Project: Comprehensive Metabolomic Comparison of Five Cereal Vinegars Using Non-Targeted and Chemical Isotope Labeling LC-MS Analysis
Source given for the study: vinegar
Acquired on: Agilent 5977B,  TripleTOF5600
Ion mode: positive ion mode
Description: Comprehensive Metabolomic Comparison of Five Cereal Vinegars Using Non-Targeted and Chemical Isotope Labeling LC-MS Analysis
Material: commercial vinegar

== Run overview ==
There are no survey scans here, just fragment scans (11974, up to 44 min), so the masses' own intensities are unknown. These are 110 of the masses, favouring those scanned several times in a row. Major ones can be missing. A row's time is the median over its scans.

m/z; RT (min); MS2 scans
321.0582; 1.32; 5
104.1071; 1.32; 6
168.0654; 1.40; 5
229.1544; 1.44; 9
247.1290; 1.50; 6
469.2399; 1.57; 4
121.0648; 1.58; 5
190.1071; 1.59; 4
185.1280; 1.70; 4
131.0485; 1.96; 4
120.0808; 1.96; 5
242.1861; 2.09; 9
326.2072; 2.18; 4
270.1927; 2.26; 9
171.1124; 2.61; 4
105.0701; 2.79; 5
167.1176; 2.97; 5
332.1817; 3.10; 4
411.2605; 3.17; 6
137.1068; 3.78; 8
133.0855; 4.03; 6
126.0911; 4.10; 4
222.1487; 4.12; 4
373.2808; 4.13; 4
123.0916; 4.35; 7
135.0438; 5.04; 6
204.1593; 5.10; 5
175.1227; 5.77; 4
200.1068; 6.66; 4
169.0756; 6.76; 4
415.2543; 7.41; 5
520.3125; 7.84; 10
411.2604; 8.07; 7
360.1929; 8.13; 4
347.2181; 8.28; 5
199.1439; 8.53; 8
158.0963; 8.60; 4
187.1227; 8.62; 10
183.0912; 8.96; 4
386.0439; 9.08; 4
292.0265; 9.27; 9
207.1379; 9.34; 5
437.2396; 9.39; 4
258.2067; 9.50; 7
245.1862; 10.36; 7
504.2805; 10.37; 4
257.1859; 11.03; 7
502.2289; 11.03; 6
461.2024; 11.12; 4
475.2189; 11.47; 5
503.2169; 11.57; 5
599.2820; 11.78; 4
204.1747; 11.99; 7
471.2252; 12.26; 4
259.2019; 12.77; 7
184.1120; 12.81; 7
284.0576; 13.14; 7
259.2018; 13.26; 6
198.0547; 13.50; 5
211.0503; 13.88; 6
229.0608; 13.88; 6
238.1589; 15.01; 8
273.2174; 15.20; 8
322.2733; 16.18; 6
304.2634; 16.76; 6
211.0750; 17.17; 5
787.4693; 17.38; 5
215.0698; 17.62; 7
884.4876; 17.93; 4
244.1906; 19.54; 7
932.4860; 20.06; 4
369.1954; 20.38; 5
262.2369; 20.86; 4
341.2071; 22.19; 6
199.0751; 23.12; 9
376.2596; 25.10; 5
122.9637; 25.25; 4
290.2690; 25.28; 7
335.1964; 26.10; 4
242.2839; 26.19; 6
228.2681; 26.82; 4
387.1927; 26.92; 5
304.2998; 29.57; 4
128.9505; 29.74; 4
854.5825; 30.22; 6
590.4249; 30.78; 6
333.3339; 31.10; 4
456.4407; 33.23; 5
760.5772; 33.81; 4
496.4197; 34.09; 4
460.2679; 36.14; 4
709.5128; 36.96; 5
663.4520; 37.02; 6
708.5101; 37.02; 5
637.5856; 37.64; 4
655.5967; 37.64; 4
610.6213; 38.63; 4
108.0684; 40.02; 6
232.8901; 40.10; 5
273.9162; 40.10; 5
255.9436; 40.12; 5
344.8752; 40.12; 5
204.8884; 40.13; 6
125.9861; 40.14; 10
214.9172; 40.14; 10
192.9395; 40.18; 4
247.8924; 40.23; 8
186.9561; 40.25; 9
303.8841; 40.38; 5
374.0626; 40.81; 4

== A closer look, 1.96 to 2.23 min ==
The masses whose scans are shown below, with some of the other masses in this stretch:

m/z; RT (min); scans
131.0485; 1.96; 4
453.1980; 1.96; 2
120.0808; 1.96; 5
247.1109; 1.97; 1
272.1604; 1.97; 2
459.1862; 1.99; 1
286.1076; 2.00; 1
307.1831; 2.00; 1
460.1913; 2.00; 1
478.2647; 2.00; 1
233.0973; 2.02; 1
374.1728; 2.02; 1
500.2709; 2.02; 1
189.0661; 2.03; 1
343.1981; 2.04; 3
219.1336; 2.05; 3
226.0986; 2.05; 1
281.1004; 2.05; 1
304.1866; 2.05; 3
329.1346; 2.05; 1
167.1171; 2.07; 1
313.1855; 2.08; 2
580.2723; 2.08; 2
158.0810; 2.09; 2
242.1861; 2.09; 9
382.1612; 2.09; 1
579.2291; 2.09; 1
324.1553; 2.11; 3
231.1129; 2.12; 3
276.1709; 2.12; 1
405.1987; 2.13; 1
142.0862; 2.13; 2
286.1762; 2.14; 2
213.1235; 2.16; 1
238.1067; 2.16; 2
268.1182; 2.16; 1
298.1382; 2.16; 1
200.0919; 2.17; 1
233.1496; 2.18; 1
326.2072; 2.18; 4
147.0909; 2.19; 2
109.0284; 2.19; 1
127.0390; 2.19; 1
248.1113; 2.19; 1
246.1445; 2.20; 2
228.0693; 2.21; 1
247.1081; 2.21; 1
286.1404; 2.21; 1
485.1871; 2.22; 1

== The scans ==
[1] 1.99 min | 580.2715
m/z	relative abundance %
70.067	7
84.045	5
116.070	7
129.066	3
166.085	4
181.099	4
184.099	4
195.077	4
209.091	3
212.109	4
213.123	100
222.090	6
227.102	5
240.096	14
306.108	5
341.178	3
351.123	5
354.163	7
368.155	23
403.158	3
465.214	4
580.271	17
Likely formula C25H37N7O9 ([M+H]+, ion C25H38N7O9+). This scan alone may not settle the call.
Peaks: m/z 84.045 C4H6NO+ | m/z 116.070 C5H10NO2+ | m/z 195.077 C9H11N2O3+ | m/z 212.109 C14H14NO+ | m/z 213.123 C10H17N2O3+ | m/z 227.102 C10H15N2O4+ | m/z 306.108 C14H16N3O5+ | m/z 580.271 precursor
Candidates for C25H37N7O9 [M+H]+, with the chance of each: NC(=O)CCC(NC(=O)C1CCCN1C(=O)C1CCC(=O)N1)C(=O)NC(CCC(N)=O)C(=O)N1CCCC1C(=O)O (in silico): 0.14 | other: 0.86

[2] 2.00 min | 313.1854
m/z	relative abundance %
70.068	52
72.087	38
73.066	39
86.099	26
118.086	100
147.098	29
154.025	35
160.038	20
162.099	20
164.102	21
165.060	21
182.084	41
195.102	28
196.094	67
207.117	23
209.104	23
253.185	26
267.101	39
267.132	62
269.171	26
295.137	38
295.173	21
By mass alone: 118.086 C5H12NO2+. No confident formula. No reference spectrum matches.

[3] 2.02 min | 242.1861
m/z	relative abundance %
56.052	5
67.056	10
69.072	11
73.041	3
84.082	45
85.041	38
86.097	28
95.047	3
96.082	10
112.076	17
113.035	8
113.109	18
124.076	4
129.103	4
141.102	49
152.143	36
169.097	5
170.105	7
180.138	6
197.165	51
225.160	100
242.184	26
The ion is C12H24N3O2+.
Peaks: m/z 85.041 C3H5N2O+ (C9H19NO lost) | m/z 86.097 C5H12N+ (C7H12N2O2 lost) | m/z 96.082 C6H10N+ (C6H14N2O2 lost) | m/z 112.076 C6H10NO+ (C6H14N2O lost) | m/z 113.035 C4H5N2O2+ (C8H19N lost) | m/z 124.076 C7H10NO+ (C5H14N2O lost) | m/z 129.103 C6H13N2O+ (C6H11NO lost) | m/z 141.102 C7H13N2O+ (C5H11NO lost) | m/z 152.143 C10H18N+ (C2H6N2O2 lost) | m/z 169.097 C8H13N2O2+ (C4H11N lost) | m/z 180.138 C11H18NO+ (CH6N2O lost) | m/z 197.165 C11H21N2O+ (CH3NO lost) | m/z 225.160 C12H21N2O2+ (NH3 lost) | m/z 242.184 precursor

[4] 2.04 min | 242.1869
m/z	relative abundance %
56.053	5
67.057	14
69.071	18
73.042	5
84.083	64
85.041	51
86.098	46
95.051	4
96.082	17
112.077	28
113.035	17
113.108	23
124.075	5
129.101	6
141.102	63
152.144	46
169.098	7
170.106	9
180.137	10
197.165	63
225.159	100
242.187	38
Likely formula C12H23N3O2 ([M+H]+, ion C12H24N3O2+). Likely class: Carboxylic acids and derivatives.
Peaks: m/z 86.098 C5H12N+ (C7H12N2O2 lost) | m/z 112.077 C6H10NO+ (C6H14N2O lost) | m/z 113.035 C4H5N2O2+ (C8H19N lost) | m/z 113.108 C6H13N2+ (C6H11NO2 lost) | m/z 124.075 C7H10NO+ (C5H14N2O lost) | m/z 141.102 C7H13N2O+ (C5H11NO lost) | m/z 152.144 C10H18N+ (C2H6N2O2 lost) | m/z 169.098 C8H13N2O2+ (C4H11N lost) | m/z 180.137 C11H18NO+ (CH6N2O lost) | m/z 197.165 C11H21N2O+ (CH3NO lost) | m/z 225.159 C12H21N2O2+ (NH3 lost) | m/z 242.187 precursor
Candidates for C12H23N3O2 [M+H]+, with the chance of each: 3-(4-aminobutyl)-6-(2-methylpropyl)piperazine-2,5-dione, CC(C)CC1NC(=O)C(CCCCN)NC1=O: 0.27 | 3-(4-aminobutyl)-6-[(2S)-butan-2-yl]piperazine-2,5-dione, CCC(C)C1NC(=O)C(CCCCN)NC1=O (in silico): 0.08 | other: 0.65

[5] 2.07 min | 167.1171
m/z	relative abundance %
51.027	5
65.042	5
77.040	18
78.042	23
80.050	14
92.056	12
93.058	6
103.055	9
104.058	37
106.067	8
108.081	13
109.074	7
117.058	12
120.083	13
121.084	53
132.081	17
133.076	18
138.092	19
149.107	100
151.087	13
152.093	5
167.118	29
Likely formula C9H14N2O ([M+H]+, ion C9H15N2O+).
Peaks: m/z 80.050 C5H6N+ (C4H9NO lost) | m/z 103.055 C8H7+ | m/z 108.081 C7H10N+ (C2H5NO lost) | m/z 117.058 C8H7N+• | m/z 132.081 C9H10N+ (H2O + NH3 lost) | m/z 133.076 C8H9N2+ | m/z 138.092 C8H12NO+ (CH3N lost) | m/z 149.107 C9H13N2+ (H2O lost) | m/z 151.087 C8H11N2O+ (CH4 lost) | m/z 167.118 precursor

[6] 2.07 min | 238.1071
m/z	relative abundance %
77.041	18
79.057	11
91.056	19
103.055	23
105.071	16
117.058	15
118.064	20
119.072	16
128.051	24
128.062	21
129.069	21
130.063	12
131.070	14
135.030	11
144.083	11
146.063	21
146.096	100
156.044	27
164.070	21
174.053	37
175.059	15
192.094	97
The ion is C12H16NO4+. This scan alone may not settle the call.

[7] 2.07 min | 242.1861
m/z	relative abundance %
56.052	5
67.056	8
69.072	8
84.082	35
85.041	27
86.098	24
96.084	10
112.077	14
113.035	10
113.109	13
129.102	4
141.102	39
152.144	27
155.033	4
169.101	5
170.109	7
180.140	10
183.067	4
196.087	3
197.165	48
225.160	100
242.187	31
The ion is C12H24N3O2+.
Peaks: m/z 84.082 C5H10N+ (C7H14N2O2 lost) | m/z 85.041 C3H5N2O+ (C9H19NO lost) | m/z 112.077 C6H10NO+ (C6H14N2O lost) | m/z 113.035 C4H5N2O2+ (C8H19N lost) | m/z 129.102 C6H13N2O+ (C6H11NO lost) | m/z 141.102 C7H13N2O+ (C5H11NO lost) | m/z 152.144 C10H18N+ (C2H6N2O2 lost) | m/z 197.165 C11H21N2O+ (CH3NO lost) | m/z 225.160 C12H21N2O2+ (NH3 lost) | m/z 242.187 precursor

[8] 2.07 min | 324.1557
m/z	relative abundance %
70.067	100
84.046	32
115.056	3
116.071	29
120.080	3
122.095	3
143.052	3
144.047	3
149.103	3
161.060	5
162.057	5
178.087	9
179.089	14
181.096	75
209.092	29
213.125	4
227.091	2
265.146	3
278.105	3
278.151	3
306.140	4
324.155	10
Likely formula C15H21N3O5 ([M+H]+, ion C15H22N3O5+).
Peaks: m/z 116.071 C5H10NO2+ | m/z 161.060 C10H9O2+ (C5H13N3O3 lost) | m/z 178.087 C10H12NO2+ (C5H10N2O3 lost) | m/z 181.096 C9H13N2O2+ (C6H9NO3 lost) | m/z 209.092 C10H13N2O3+ (C5H9NO2 lost) | m/z 324.155 precursor
Candidates, with the chance of each: O=C1CCC(C(=O)N2CCCC2C(=O)N2CCCC2C(=O)O)N1 as [M+H]+ (in silico): 0.23 | Glu-Pro-Pro, NC(CCC(=O)O)C(=O)N1CCCC1C(=O)N1CCCC1C(=O)O as [M+H-H2O]+: 0.05 | other: 0.72

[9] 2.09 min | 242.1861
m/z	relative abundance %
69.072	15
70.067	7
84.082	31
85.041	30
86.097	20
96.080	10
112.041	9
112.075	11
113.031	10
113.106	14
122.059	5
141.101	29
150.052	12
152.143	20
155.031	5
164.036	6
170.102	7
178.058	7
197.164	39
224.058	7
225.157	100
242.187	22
The ion is C12H24N3O2+. This scan alone may not settle the call.

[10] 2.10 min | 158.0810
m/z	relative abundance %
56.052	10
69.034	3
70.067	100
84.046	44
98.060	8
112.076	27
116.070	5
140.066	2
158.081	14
Tentative composition C7H12NO3+. This spectrum alone may not be enough to confirm it. Some main peaks are unassigned, so the spectrum may be mixed.

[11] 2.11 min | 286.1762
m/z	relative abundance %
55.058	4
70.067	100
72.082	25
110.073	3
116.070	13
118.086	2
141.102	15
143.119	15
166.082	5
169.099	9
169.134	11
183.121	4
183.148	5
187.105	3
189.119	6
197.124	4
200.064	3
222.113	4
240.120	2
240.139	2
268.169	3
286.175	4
Likely formula C13H23N3O4 ([M+H]+, ion C13H24N3O4+). Some main peaks are unassigned, so the spectrum may be mixed.

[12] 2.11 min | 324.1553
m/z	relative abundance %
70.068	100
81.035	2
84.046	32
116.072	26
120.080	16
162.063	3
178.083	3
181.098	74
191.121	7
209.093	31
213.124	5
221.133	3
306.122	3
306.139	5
Likely formula C15H21N3O5 ([M+H]+, ion C15H22N3O5+).
Peaks: m/z 84.046 C4H6NO+ | m/z 116.072 C5H10NO2+ | m/z 120.080 C8H10N+ | m/z 181.098 C9H13N2O2+ (C6H9NO3 lost) | m/z 209.093 C10H13N2O3+ (C5H9NO2 lost) | m/z 213.124 C10H17N2O3+ (C5H5NO2 lost)
Candidates, with the chance of each: O=C1CCC(C(=O)N2CCCC2C(=O)N2CCCC2C(=O)O)N1 as [M+H]+ (in silico): 0.23 | Glu-Pro-Pro, NC(CCC(=O)O)C(=O)N1CCCC1C(=O)N1CCCC1C(=O)O as [M+H-H2O]+: 0.05 | other: 0.72

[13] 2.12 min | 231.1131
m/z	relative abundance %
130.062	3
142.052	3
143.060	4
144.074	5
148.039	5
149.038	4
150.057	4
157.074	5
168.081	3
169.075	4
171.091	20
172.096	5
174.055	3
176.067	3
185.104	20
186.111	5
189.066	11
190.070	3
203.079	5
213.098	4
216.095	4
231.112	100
Likely formula C13H14N2O2 ([M+H]+, ion C13H15N2O2+).

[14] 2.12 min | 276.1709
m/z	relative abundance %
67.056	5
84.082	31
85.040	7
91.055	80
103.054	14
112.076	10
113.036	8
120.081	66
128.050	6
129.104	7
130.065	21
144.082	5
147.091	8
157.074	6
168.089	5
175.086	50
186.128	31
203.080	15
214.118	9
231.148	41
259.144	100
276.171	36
The ion is C15H22N3O2+. Likely class: Carboxylic acids and derivatives.
Peaks: m/z 84.082 C5H10N+ (C10H12N2O2 lost) | m/z 85.040 C3H5N2O+ (C12H17NO lost) | m/z 91.055 C7H7+ (C8H15N3O2 lost) | m/z 103.054 C8H7+ (C7H15N3O2 lost) | m/z 112.076 C6H10NO+ (C9H12N2O lost) | m/z 120.081 C8H10N+ (C7H12N2O2 lost) | m/z 128.050 C9H6N+ (C6H16N2O2 lost) | m/z 130.065 C9H8N+ (C6H14N2O2 lost) | m/z 144.082 C10H10N+ (C5H12N2O2 lost) | m/z 147.091 C9H11N2+ (C6H11NO2 lost) | m/z 175.086 C10H11N2O+ (C5H11NO lost) | m/z 186.128 C13H16N+ (C2H6N2O2 lost) | m/z 231.148 C14H19N2O+ (CH3NO lost) | m/z 259.144 C15H19N2O2+ (NH3 lost) | m/z 276.171 precursor
Candidates for C15H21N3O2 [M+H]+, with the chance of each: 3-(4-aminobutyl)-6-benzylpiperazine-2,5-dione, NCCCCC1NC(=O)C(Cc2ccccc2)NC1=O: 0.41 | other: 0.59

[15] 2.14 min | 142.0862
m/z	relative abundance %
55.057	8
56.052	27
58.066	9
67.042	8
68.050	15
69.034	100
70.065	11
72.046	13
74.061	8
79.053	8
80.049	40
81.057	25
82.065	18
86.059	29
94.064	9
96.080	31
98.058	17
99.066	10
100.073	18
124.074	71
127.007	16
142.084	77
Mass differences fit C2H4O2 to 82.065. By mass alone: 99.066 C3H7N4+, 86.059 C4H8NO+, 82.065 C5H8N+, 80.049 C5H6N+, 74.061 C3H8NO+, 70.065 C4H8N+, 69.034 C4H5O+, 68.050 C4H6N+. No confident formula. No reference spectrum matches.

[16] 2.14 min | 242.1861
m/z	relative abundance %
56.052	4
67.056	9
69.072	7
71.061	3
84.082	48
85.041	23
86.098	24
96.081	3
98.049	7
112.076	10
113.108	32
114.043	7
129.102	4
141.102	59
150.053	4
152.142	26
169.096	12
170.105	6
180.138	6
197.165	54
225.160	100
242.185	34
Likely formula C12H23N3O2 ([M+H]+, ion C12H24N3O2+).
Peaks: m/z 86.098 C5H12N+ (C7H12N2O2 lost) | m/z 112.076 C6H10NO+ (C6H14N2O lost) | m/z 113.108 C6H13N2+ (C6H11NO2 lost) | m/z 129.102 C6H13N2O+ (C6H11NO lost) | m/z 141.102 C7H13N2O+ (C5H11NO lost) | m/z 169.096 C8H13N2O2+ (C4H11N lost) | m/z 180.138 C11H18NO+ (CH6N2O lost) | m/z 197.165 C11H21N2O+ (CH3NO lost) | m/z 225.160 C12H21N2O2+ (NH3 lost) | m/z 242.185 precursor
Candidates for C12H23N3O2 [M+H]+, with the chance of each: 3-(4-aminobutyl)-6-(2-methylpropyl)piperazine-2,5-dione, CC(C)CC1NC(=O)C(CCCCN)NC1=O: 0.38 | 3-(4-aminobutyl)-6-[(2S)-butan-2-yl]piperazine-2,5-dione, CCC(C)C1NC(=O)C(CCCCN)NC1=O (in silico): 0.10 | other: 0.52

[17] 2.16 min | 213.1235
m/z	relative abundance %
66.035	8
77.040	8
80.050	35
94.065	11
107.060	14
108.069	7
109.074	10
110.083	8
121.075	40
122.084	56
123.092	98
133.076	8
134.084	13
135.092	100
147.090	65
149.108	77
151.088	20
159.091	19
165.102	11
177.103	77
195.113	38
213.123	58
The ion is C10H17N2O3+.
Peaks: m/z 66.035 C4H4N+ (C6H13NO3 lost) | m/z 80.050 C5H6N+ (C5H11NO3 lost) | m/z 94.065 C6H8N+ (C4H9NO3 lost) | m/z 107.060 C6H7N2+ (C4H10O3 lost) | m/z 121.075 C7H9N2+ (C3H8O3 lost) | m/z 122.084 C7H10N2+• | m/z 123.092 C7H11N2+ (C3H6O3 lost) | m/z 133.076 C8H9N2+ | m/z 134.084 C8H10N2+• | m/z 135.092 C8H11N2+ (C2H6O3 lost) | m/z 149.108 C9H13N2+ (CH2O2 + H2O lost) | m/z 159.091 C10H11N2+ (3 H2O lost) | m/z 165.102 C9H13N2O+ (CH4O2 lost) | m/z 177.103 C10H13N2O+ (2 H2O lost) | m/z 195.113 C10H15N2O2+ (H2O lost) | m/z 213.123 precursor

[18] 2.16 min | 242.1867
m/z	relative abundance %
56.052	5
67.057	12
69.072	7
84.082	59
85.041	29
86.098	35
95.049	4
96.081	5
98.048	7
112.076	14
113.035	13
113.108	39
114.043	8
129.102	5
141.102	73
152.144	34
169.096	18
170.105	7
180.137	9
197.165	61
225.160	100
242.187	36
Likely formula C12H23N3O2 ([M+H]+, ion C12H24N3O2+).
Peaks: m/z 84.082 C5H10N+ (C7H14N2O2 lost) | m/z 96.081 C6H10N+ (C6H14N2O2 lost) | m/z 112.076 C6H10NO+ (C6H14N2O lost) | m/z 113.035 C4H5N2O2+ (C8H19N lost) | m/z 113.108 C6H13N2+ (C6H11NO2 lost) | m/z 129.102 C6H13N2O+ (C6H11NO lost) | m/z 141.102 C7H13N2O+ (C5H11NO lost) | m/z 152.144 C10H18N+ (C2H6N2O2 lost) | m/z 197.165 C11H21N2O+ (CH3NO lost) | m/z 225.160 C12H21N2O2+ (NH3 lost) | m/z 242.187 precursor
Candidates for C12H23N3O2 [M+H]+, with the chance of each: 3-(4-aminobutyl)-6-(2-methylpropyl)piperazine-2,5-dione, CC(C)CC1NC(=O)C(CCCCN)NC1=O: 0.38 | 3-(4-aminobutyl)-6-[(2S)-butan-2-yl]piperazine-2,5-dione, CCC(C)C1NC(=O)C(CCCCN)NC1=O (in silico): 0.10 | other: 0.52

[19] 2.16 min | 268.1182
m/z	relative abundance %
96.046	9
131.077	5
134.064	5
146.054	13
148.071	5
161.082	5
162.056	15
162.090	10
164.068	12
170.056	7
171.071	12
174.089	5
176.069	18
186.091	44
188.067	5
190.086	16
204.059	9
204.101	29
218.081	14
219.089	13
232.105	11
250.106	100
Likely formula C13H17NO5 ([M+H]+, ion C13H18NO5+).
Peaks: m/z 96.046 C5H6NO+ (C8H12O4 lost) | m/z 161.082 C7H13O4+ (C6H5NO lost) | m/z 162.056 C9H8NO2+ (C4H10O3 lost) | m/z 186.091 C12H12NO+ | m/z 190.086 C11H12NO2+ (C2H6O3 lost) | m/z 204.101 C12H14NO2+ (CH2O2 + H2O lost) | m/z 218.081 C12H12NO3+ | m/z 219.089 C12H13NO3+• | m/z 250.106 C13H16NO4+ (H2O lost)

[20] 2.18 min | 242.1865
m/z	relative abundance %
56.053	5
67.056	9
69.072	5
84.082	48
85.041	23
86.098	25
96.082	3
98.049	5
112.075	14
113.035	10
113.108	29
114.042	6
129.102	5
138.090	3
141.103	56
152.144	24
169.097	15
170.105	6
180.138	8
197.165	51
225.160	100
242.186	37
Likely formula C12H23N3O2 ([M+H]+, ion C12H24N3O2+).
Peaks: m/z 85.041 C3H5N2O+ (C9H19NO lost) | m/z 86.098 C5H12N+ (C7H12N2O2 lost) | m/z 112.075 C6H10NO+ (C6H14N2O lost) | m/z 113.035 C4H5N2O2+ (C8H19N lost) | m/z 113.108 C6H13N2+ (C6H11NO2 lost) | m/z 129.102 C6H13N2O+ (C6H11NO lost) | m/z 141.103 C7H13N2O+ (C5H11NO lost) | m/z 152.144 C10H18N+ (C2H6N2O2 lost) | m/z 169.097 C8H13N2O2+ (C4H11N lost) | m/z 180.138 C11H18NO+ (CH6N2O lost) | m/z 197.165 C11H21N2O+ (CH3NO lost) | m/z 225.160 C12H21N2O2+ (NH3 lost) | m/z 242.186 precursor
Candidates for C12H23N3O2 [M+H]+, with the chance of each: 3-(4-aminobutyl)-6-(2-methylpropyl)piperazine-2,5-dione, CC(C)CC1NC(=O)C(CCCCN)NC1=O: 0.39 | 3-(4-aminobutyl)-6-[(2S)-butan-2-yl]piperazine-2,5-dione, CCC(C)C1NC(=O)C(CCCCN)NC1=O (in silico): 0.10 | other: 0.51

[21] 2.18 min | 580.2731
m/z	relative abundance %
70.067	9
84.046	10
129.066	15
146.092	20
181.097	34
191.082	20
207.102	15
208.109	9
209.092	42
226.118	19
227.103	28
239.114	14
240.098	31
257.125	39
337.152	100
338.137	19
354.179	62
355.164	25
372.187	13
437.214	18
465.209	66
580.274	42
Likely formula C25H37N7O9 ([M+H]+, ion C25H38N7O9+).
Peaks: m/z 84.046 C4H6NO+ | m/z 129.066 C5H9N2O2+ | m/z 146.092 C5H12N3O2+ | m/z 181.097 C9H13N2O2+ | m/z 191.082 C10H11N2O2+ | m/z 207.102 C12H15O3+ | m/z 208.109 C10H14N3O2+ | m/z 209.092 C10H13N2O3+ | m/z 226.118 C10H16N3O3+ | m/z 240.098 C10H14N3O4+ | m/z 372.187 C15H26N5O6+ | m/z 437.214 C19H29N6O6+ (C6H9NO3 lost) | m/z 465.209 C20H29N6O7+ (C5H9NO2 lost) | m/z 580.274 precursor
Candidates for C25H37N7O9 [M+H]+, with the chance of each: NC(=O)CCC(NC(=O)C1CCCN1C(=O)C1CCC(=O)N1)C(=O)NC(CCC(N)=O)C(=O)N1CCCC1C(=O)O (in silico): 0.17 | other: 0.83

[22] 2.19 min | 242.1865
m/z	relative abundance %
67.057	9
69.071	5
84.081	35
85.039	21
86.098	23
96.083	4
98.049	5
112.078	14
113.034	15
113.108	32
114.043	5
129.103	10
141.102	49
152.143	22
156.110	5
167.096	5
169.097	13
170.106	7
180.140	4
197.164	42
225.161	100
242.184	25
Likely formula C12H23N3O2 ([M+H]+, ion C12H24N3O2+).
Peaks: m/z 84.081 C5H10N+ (C7H14N2O2 lost) | m/z 85.039 C3H5N2O+ (C9H19NO lost) | m/z 113.108 C6H13N2+ (C6H11NO2 lost) | m/z 129.103 C6H13N2O+ (C6H11NO lost) | m/z 141.102 C7H13N2O+ (C5H11NO lost) | m/z 152.143 C10H18N+ (C2H6N2O2 lost) | m/z 169.097 C8H13N2O2+ (C4H11N lost) | m/z 197.164 C11H21N2O+ (CH3NO lost) | m/z 225.161 C12H21N2O2+ (NH3 lost)
Candidates for C12H23N3O2 [M+H]+, with the chance of each: 3-(4-aminobutyl)-6-(2-methylpropyl)piperazine-2,5-dione, CC(C)CC1NC(=O)C(CCCCN)NC1=O: 0.39 | 3-(4-aminobutyl)-6-[(2S)-butan-2-yl]piperazine-2,5-dione, CCC(C)C1NC(=O)C(CCCCN)NC1=O (in silico): 0.10 | other: 0.51

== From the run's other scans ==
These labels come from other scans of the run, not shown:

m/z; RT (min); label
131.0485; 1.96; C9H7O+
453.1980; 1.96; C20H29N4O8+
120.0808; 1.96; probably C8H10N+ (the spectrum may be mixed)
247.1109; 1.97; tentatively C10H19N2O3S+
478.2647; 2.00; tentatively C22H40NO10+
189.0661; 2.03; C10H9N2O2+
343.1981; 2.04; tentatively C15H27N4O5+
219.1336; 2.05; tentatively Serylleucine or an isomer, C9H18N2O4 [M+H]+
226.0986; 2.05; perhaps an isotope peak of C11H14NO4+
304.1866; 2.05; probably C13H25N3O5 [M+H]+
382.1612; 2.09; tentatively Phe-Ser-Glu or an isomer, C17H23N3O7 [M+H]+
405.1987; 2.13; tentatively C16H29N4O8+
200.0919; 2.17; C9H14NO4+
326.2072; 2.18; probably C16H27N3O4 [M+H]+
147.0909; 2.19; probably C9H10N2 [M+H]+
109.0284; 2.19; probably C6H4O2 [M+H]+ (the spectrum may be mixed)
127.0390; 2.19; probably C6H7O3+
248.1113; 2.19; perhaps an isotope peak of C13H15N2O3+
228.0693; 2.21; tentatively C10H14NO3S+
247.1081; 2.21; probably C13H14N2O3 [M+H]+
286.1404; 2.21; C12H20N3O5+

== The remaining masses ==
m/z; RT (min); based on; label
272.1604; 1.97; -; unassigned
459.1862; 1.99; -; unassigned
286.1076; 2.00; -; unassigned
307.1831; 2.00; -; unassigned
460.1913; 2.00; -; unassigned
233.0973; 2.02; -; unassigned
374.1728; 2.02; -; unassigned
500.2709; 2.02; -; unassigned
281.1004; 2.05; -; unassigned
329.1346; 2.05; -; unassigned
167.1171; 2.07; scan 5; probably C9H14N2O [M+H]+
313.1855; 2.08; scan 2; unassigned
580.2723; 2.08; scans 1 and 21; probably C25H37N7O9 [M+H]+
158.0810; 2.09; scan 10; tentatively C7H12NO3+ (the spectrum may be mixed)
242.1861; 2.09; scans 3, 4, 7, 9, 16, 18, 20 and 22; probably C12H23N3O2 [M+H]+
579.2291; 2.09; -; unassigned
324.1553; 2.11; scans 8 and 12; probably C15H21N3O5 [M+H]+
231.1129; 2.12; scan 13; probably C13H14N2O2 [M+H]+
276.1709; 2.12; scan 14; C15H22N3O2+
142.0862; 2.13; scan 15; unassigned
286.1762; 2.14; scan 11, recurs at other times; probably C13H23N3O4 [M+H]+ (the spectrum may be mixed) (perhaps background, or a peak's tail)
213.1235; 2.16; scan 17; C10H17N2O3+
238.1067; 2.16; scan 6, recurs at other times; probably C12H16NO4+ (perhaps background, or a peak's tail)
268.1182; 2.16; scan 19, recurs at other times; probably C13H17NO5 [M+H]+ (perhaps background, or a peak's tail)
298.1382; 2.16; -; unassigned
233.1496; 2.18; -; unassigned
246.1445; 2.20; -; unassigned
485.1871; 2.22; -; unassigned